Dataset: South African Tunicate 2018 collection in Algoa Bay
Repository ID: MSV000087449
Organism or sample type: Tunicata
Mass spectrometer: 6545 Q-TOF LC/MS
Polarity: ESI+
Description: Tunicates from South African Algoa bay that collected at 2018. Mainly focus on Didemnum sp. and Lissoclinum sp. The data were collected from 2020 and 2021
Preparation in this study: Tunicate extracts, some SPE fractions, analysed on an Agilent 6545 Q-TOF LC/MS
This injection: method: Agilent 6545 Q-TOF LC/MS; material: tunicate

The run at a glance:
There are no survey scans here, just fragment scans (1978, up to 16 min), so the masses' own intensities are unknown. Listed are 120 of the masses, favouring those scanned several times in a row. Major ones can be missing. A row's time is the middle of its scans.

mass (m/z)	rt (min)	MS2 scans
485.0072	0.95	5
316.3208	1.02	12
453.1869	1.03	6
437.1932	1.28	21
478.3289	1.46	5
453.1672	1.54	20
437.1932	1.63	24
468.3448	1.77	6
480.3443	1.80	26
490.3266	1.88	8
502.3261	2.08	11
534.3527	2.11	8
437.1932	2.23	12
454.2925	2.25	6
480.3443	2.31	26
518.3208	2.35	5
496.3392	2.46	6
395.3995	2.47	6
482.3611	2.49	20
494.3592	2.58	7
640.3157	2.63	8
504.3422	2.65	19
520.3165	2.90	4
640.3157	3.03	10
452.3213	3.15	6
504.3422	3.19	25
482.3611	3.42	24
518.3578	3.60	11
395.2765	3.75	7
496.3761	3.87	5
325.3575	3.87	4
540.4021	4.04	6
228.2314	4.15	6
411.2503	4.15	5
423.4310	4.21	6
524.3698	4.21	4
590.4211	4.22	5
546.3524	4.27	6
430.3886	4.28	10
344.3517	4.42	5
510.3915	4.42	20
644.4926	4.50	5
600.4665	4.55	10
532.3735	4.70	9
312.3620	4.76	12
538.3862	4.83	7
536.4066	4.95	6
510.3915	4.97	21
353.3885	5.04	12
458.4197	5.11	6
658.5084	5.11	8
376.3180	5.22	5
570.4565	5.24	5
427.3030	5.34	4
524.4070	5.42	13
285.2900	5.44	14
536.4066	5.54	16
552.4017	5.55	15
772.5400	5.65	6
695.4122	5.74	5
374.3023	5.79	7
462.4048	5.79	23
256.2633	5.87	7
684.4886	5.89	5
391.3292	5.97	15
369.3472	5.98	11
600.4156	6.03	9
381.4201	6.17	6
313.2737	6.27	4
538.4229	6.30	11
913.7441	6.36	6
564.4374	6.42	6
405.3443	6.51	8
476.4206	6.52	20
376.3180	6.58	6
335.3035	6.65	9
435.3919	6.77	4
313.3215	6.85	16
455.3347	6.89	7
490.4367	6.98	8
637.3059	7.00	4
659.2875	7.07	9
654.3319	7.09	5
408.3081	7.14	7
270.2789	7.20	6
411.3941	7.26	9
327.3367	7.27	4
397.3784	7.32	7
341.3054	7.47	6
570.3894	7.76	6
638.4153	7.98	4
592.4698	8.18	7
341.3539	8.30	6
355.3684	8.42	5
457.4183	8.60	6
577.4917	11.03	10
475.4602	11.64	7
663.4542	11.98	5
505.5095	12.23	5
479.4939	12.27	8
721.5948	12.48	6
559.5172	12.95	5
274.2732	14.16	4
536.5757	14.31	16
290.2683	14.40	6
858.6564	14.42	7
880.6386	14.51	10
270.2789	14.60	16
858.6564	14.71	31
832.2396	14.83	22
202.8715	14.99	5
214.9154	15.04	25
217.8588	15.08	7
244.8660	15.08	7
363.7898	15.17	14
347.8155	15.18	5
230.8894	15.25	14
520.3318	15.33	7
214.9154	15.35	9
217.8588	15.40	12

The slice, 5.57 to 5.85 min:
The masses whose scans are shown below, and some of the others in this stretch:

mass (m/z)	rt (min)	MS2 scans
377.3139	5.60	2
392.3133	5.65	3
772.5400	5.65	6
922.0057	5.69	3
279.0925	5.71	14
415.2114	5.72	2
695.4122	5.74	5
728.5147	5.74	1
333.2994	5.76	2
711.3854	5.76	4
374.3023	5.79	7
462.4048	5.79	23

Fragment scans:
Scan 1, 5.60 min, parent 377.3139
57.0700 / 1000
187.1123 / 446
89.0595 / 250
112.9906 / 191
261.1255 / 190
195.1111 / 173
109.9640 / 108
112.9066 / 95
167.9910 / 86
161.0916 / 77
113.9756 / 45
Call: Fragments with one fitting formula: 161.0916 C6H13N2O3+, 89.0595 C4H9O2+, 57.0700 C4H9+. No confident formula. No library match.

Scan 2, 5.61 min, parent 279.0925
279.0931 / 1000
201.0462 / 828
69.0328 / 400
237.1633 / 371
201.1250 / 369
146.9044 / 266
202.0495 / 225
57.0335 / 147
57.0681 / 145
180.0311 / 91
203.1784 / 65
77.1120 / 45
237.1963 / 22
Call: [M+H]+ of C18H15OP, probably Triphenylphosphine oxide, O=P(c1ccccc1)(c1ccccc1)c1ccccc1.

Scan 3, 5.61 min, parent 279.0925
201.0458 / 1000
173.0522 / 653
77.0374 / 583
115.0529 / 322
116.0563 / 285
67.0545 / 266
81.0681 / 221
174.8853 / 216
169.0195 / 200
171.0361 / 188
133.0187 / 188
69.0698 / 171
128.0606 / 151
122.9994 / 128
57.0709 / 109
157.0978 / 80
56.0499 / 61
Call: [M+H]+ of C18H15OP: Triphenylphosphine oxide, O=P(c1ccccc1)(c1ccccc1)c1ccccc1.

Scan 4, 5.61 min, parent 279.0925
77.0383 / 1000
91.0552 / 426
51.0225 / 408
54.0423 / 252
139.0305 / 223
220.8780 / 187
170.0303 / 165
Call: Composition C18H16OP+; not identified further. This scan alone may not settle the call.

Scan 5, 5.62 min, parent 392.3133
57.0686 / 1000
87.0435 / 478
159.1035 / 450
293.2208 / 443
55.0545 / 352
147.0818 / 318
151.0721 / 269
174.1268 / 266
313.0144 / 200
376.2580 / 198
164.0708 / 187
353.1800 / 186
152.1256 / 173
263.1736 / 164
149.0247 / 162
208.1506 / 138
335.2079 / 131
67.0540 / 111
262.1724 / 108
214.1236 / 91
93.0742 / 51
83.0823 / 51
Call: Fragments with one fitting formula: 174.1268 C12H16N+, 87.0435 C4H7O2+, 67.0540 C5H7+, 55.0545 C4H7+. No confident formula. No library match.

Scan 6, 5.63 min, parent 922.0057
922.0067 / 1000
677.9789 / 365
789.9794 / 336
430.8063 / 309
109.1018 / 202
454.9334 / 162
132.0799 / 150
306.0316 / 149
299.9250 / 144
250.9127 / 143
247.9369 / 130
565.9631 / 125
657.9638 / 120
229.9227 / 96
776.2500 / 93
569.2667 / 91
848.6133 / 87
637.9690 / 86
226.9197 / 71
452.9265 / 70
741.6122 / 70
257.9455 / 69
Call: Fragments with one fitting formula: 132.0799 C9H10N+. No confident formula. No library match.

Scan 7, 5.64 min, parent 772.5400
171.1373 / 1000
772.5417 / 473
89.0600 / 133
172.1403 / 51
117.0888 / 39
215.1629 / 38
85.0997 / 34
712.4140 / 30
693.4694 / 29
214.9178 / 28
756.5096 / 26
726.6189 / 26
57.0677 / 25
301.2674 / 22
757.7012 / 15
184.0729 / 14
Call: [M+NH4]+ of C38H74O14; best candidate, uncertain: CCCCCCCC(=O)OCCOCCOCCOCCOCCOCCOCCOCCOCCOCCOCCOC(=O)CCCCCCC. Estimated probability 0.70. Class: Glycerolipids.
Candidates for C38H74O14 [M+NH4]+, with the chance of each: CCCCCCCC(=O)OCCOCCOCCOCCOCCOCCOCCOCCOCCOCCOCCOC(=O)CCCCCCC (70%); CCCCCCCC(=O)OCCOCCOCCOCCOCCOCCOCCOCCOCCOCCOCCOC(=O)C(CC)CCCC (6%); CCCCC(CC)C(=O)OCCOCCOCCOCCOCCOCCOCCOCCOCCOCCOCCOC(=O)C(CC)CCCC (4%); none of these (20%)
Fragment ions: 89.0600 C4H9O2+; 171.1373 C10H19O2+; 772.5417 C38H78NO14+ (precursor)

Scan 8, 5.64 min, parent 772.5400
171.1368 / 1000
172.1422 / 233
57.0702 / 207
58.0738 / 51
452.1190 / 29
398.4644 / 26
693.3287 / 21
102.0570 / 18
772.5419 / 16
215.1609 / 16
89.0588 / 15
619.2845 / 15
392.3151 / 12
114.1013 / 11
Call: Best ion formula, uncertain: C38H78NO14+. Estimated probability 0.52.
Candidates for C38H74O14 [M+NH4]+, with the chance of each: CCCCCCCC(=O)OCCOCCOCCOCCOCCOCCOCCOCCOCCOCCOCCOC(=O)CCCCCCC (27%); CCCCC(CC)C(=O)OCCOCCOCCOCCOCCOCCOCCOCCOCCOCCOCCOC(=O)C(CC)CCCC (14%); CCCCCCCC(=O)OCCOCCOCCOCCOCCOCCOCCOCCOCCOCCOCCOC(=O)C(CC)CCCC (7%); none of these (52%)
Fragment ions: 57.0702 C4H9+; 171.1368 C10H19O2+; 772.5419 C38H78NO14+ (precursor)

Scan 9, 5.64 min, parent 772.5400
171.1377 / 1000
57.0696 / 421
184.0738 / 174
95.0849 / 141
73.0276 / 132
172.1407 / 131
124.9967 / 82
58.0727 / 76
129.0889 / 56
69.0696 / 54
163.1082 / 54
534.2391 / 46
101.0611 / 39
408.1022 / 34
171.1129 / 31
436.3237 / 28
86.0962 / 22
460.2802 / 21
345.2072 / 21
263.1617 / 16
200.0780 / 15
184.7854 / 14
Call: [M+NH4]+ of C38H74O14; best candidate, uncertain: CCCCCCCC(=O)OCCOCCOCCOCCOCCOCCOCCOCCOCCOCCOCCOC(=O)CCCCCCC. This scan alone may not settle the call. Estimated probability 0.67.
Candidates for C38H74O14 [M+NH4]+, with the chance of each: CCCCCCCC(=O)OCCOCCOCCOCCOCCOCCOCCOCCOCCOCCOCCOC(=O)CCCCCCC (67%); CCCCCCCC(=O)OCCOCCOCCOCCOCCOCCOCCOCCOCCOCCOCCOC(=O)C(CC)CCCC (6%); CCCCC(CC)C(=O)OCCOCCOCCOCCOCCOCCOCCOCCOCCOCCOCCOC(=O)C(CC)CCCC (3%); none of these (24%)
Fragment ions: 57.0696 C4H9+; 69.0696 C5H9+; 73.0276 C3H5O2+; 95.0849 C7H11+; 171.1377 C10H19O2+

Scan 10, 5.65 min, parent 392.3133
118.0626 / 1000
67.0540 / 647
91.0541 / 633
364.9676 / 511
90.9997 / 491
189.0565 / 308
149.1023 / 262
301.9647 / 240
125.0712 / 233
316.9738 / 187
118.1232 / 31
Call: Fragments with one fitting formula: 125.0712 C6H9N2O+, 91.0541 C7H7+, 67.0540 C5H7+. No confident formula. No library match.

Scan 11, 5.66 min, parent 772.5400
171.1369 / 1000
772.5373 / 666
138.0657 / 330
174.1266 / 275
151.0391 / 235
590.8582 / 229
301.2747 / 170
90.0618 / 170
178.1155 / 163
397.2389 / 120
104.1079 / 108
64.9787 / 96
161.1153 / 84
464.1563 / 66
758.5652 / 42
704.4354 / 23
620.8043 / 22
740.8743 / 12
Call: Composition C38H78NO14+; not identified further. This scan alone may not settle the call. Estimated probability 0.98.
Fragment ions: 151.0391 C8H7O3+; 171.1369 C10H19O2+; 174.1266 C12H16N+; 301.2747 C21H35N+•; 397.2389 C28H31NO+•; 772.5373 C38H78NO14+ (precursor)

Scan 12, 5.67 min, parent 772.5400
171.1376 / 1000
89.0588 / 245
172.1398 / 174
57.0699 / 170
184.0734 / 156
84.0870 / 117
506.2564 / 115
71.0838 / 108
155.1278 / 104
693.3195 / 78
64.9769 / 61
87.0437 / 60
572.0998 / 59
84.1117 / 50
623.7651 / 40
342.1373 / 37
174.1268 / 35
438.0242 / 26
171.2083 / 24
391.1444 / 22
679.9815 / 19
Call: [M+NH4]+ of C38H74O14; a weak lead is CCCCCCCC(=O)OCCOCCOCCOCCOCCOCCOCCOCCOCCOCCOCCOC(=O)CCCCCCC or something close to it. This scan alone may not settle the call. Estimated probability 0.52.
Candidates for C38H74O14 [M+NH4]+, with the chance of each: CCCCCCCC(=O)OCCOCCOCCOCCOCCOCCOCCOCCOCCOCCOCCOC(=O)CCCCCCC (23%); CCCCCCCCCC(=O)OCCOCCOCCOCCOCCOCCOCCOCCOCCOCCOCCOC(=O)CCCCC (19%); CCCCCCCC(=O)OCCOCCOCCOCCOCCOCCOCCOCCOCCOCCOCCOC(=O)C(CC)CCCC (11%); CCCCC(CC)C(=O)OCCOCCOCCOCCOCCOCCOCCOCCOCCOCCOCCOC(=O)C(CC)CCCC (4%); none of these (43%)
Fragment ions: 57.0699 C4H9+; 87.0437 C4H7O2+; 89.0588 C4H9O2+; 171.1376 C10H19O2+

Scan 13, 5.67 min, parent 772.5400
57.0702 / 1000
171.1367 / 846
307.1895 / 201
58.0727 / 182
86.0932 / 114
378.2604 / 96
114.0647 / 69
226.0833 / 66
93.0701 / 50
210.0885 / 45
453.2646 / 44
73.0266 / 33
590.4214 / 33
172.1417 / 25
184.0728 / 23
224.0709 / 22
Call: [M+NH4]+ of C38H74O14; a weak lead is CCCCCCCC(=O)OCCOCCOCCOCCOCCOCCOCCOCCOCCOCCOCCOC(=O)CCCCCCC or something close to it. This scan alone may not settle the call. Estimated probability 0.51.
Candidates for C38H74O14 [M+NH4]+, with the chance of each: CCCCCCCC(=O)OCCOCCOCCOCCOCCOCCOCCOCCOCCOCCOCCOC(=O)CCCCCCC (23%); CCCCCCCCCC(=O)OCCOCCOCCOCCOCCOCCOCCOCCOCCOCCOCCOC(=O)CCCCC (19%); CCCCCCCC(=O)OCCOCCOCCOCCOCCOCCOCCOCCOCCOCCOCCOC(=O)C(CC)CCCC (11%); CCCCC(CC)C(=O)OCCOCCOCCOCCOCCOCCOCCOCCOCCOCCOCCOC(=O)C(CC)CCCC (4%); none of these (43%)
Fragment ions: 57.0702 C4H9+; 93.0701 C7H9+; 171.1367 C10H19O2+; 307.1895 C18H27O4+; 378.2604 C22H36NO4+

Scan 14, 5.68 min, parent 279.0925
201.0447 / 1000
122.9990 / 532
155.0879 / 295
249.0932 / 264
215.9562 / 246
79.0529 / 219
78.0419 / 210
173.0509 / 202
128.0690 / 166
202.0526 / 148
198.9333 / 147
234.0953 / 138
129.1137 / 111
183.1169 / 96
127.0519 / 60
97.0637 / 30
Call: [M+H]+ of C18H15OP: Triphenylphosphine oxide, O=P(c1ccccc1)(c1ccccc1)c1ccccc1. Estimated probability 0.95. Class: Benzene and substituted derivatives.
Candidates for C18H15OP [M+H]+, with the chance of each: Triphenylphosphine oxide, O=P(c1ccccc1)(c1ccccc1)c1ccccc1 (95%); none of these (5%)
Fragment ions: 122.9990 C6H4OP+; 201.0447 C12H10OP+ from *P(=O)(c1ccccc1)c1ccccc1; 202.0526 C12H11OP+•

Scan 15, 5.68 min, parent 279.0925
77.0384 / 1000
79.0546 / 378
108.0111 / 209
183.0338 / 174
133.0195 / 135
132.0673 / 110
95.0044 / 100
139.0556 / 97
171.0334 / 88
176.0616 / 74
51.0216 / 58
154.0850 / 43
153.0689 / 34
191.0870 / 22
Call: Composition C18H16OP+; not identified further.

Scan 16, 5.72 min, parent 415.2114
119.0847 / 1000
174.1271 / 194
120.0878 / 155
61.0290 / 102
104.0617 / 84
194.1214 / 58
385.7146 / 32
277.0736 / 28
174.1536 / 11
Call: Best ion formula, uncertain: C24H31O6+. Estimated probability 0.75.
Candidates for C24H32O7 [M+H-H2O]+, with the chance of each: Schizandrin, COc1cc2c(c(OC)c1OC)-c1c(cc(OC)c(OC)c1OC)CC(C)(O)C(C)C2 (37%); none of these (63%)
Fragment ions: 61.0290 C2H5O2+; 119.0847 C9H11+

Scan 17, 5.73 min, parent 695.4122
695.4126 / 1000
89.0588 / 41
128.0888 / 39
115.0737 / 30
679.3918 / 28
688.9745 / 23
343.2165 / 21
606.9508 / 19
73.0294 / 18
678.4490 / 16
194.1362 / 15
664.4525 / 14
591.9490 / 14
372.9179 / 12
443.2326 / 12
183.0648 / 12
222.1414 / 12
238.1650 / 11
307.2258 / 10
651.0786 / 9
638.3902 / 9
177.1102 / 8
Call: Composition C39H60NaO9+; not identified further. This scan alone may not settle the call.

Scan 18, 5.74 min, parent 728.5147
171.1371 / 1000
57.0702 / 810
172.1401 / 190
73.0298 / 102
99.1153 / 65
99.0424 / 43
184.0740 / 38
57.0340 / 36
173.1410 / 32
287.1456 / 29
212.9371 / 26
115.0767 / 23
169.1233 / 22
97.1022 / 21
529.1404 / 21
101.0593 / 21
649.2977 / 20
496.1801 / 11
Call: Ion C36H74NO13+, likely [M+NH4]+ of C36H70O13; structure open. Estimated probability 0.70.
Candidates for C36H70O13 [M+NH4]+, with the chance of each: CCCCC(CC)C(=O)OCCOCCOCCOCCOCCOCCOCCOCCOCCOCCOC(=O)C(CC)CCCC (31%); CCCCCCCC(=O)OCCOCCOCCOCCOCCOCCOCCOCCOCCOCCOC(=O)C(CC)CCCC (4%); none of these (65%)
Fragment ions: 57.0702 C4H9+; 171.1371 C10H19O2+

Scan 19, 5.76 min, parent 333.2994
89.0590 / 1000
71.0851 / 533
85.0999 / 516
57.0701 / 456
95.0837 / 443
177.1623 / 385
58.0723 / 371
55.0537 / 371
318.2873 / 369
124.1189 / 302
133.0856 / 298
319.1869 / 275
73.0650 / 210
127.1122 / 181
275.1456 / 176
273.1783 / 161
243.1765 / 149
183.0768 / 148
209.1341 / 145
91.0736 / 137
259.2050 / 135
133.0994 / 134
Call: Ion C19H41O4+, likely [M+H]+ of C19H40O4; structure open. Estimated probability 0.84.
Candidates for C19H40O4 [M+H]+, with the chance of each: 2-[2-(2-tridecoxyethoxy)ethoxy]ethanol, CCCCCCCCCCCCCOCCOCCOCCO (43%); none of these (57%)
Fragment ions: 55.0537 C4H7+; 57.0701 C4H9+; 71.0851 C5H11+; 73.0650 C4H9O+; 85.0999 C6H13+; 177.1623 C13H21+

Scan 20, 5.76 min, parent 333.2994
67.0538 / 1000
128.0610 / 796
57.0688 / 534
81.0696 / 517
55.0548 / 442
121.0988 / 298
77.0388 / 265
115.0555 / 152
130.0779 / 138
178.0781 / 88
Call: Best ion formula, uncertain: C19H41O4+. Estimated probability 0.52.
Candidates for C19H40O4 [M+H]+, with the chance of each: 4-(triethoxymethyl)dodecan-2-ol, CCCCCCCCC(CC(C)O)C(OCC)(OCC)OCC (14%); 2,2-bis(hydroxymethyl)heptadecane-1,3-diol, CCCCCCCCCCCCCCC(O)C(CO)(CO)CO (3%); none of these (83%)
Fragment ions: 55.0548 C4H7+; 57.0688 C4H9+; 67.0538 C5H7+; 77.0388 C6H5+; 81.0696 C6H9+

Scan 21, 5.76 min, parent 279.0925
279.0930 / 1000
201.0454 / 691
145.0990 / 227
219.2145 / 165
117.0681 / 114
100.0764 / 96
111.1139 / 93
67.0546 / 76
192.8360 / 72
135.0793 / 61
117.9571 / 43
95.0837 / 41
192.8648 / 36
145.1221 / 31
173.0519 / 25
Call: [M+H]+ of C18H15OP; best candidate, uncertain: Triphenylphosphine oxide, O=P(c1ccccc1)(c1ccccc1)c1ccccc1.

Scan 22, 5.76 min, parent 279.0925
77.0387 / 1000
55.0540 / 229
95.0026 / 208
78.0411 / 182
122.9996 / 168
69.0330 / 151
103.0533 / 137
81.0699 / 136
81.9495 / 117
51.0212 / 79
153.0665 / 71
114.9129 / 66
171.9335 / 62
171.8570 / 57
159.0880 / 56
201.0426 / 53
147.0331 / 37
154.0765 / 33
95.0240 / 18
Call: Best ion formula, uncertain: C18H16OP+.

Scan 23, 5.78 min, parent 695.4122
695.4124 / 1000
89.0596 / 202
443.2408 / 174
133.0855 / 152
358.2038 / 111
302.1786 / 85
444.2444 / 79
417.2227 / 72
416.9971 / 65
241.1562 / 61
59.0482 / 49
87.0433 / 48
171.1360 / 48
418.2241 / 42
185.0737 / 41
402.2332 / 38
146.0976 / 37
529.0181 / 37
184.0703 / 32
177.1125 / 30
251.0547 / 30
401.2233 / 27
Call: Best ion formula, uncertain: C39H60NaO9+. This scan alone may not settle the call. Estimated probability 0.74.
Fragment ions: 59.0482 C3H7O+; 87.0433 C4H7O2+; 241.1562 C15H22NaO+; 251.0547 C12H11O6+; 417.2227 C22H34NaO6+; 443.2408 C26H35O6+; 695.4124 C39H60NaO9+ (precursor)

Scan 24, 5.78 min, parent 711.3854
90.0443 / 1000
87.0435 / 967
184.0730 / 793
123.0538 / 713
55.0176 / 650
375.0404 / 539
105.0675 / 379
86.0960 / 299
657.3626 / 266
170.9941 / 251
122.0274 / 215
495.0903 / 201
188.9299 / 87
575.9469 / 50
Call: Fragments with one fitting formula: 87.0435 C4H7O2+, 86.0960 C5H12N+, 55.0176 C3H3O+. No confident formula. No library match.

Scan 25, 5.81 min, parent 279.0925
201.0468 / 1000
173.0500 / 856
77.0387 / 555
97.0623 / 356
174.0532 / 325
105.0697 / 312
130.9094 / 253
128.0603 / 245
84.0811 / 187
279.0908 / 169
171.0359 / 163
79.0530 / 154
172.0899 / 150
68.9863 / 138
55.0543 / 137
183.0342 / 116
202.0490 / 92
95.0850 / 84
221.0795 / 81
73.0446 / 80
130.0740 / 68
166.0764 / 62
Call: Fragments with one fitting formula: 84.0811 C5H10N+, 77.0387 C6H5+, 55.0543 C4H7+. No confident formula. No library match.

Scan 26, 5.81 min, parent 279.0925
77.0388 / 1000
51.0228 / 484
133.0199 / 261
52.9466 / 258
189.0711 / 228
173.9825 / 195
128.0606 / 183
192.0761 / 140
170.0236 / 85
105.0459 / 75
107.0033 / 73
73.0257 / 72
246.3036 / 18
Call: Composition C18H16OP+; not identified further. This scan alone may not settle the call.

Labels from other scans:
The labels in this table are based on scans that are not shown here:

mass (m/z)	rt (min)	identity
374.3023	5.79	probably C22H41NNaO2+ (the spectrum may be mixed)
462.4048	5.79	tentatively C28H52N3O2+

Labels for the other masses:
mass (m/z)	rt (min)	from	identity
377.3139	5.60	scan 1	unlabelled
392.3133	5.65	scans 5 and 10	unlabelled
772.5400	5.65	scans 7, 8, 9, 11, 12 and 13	tentatively CCCCCCCC(=O)OCCOCCOCCOCCOCCOCCOCCOCCOCCOCCOCCOC(=O)CCCCCCC, C38H74O14 [M+NH4]+, usually a lab contaminant
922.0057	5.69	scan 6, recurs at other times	unlabelled (perhaps background, or a peak's tail)
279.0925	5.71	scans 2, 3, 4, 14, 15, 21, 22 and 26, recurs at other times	likely Triphenylphosphine oxide, C18H15OP [M+H]+, usually a lab contaminant (perhaps background, or a peak's tail)
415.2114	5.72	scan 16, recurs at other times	tentatively C24H31O6+ (perhaps background, or a peak's tail)
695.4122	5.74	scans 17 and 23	probably C39H60NaO9+
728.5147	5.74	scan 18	probably C36H70O13 [M+NH4]+
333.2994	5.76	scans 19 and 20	probably C19H40O4 [M+H]+
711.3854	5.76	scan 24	unlabelled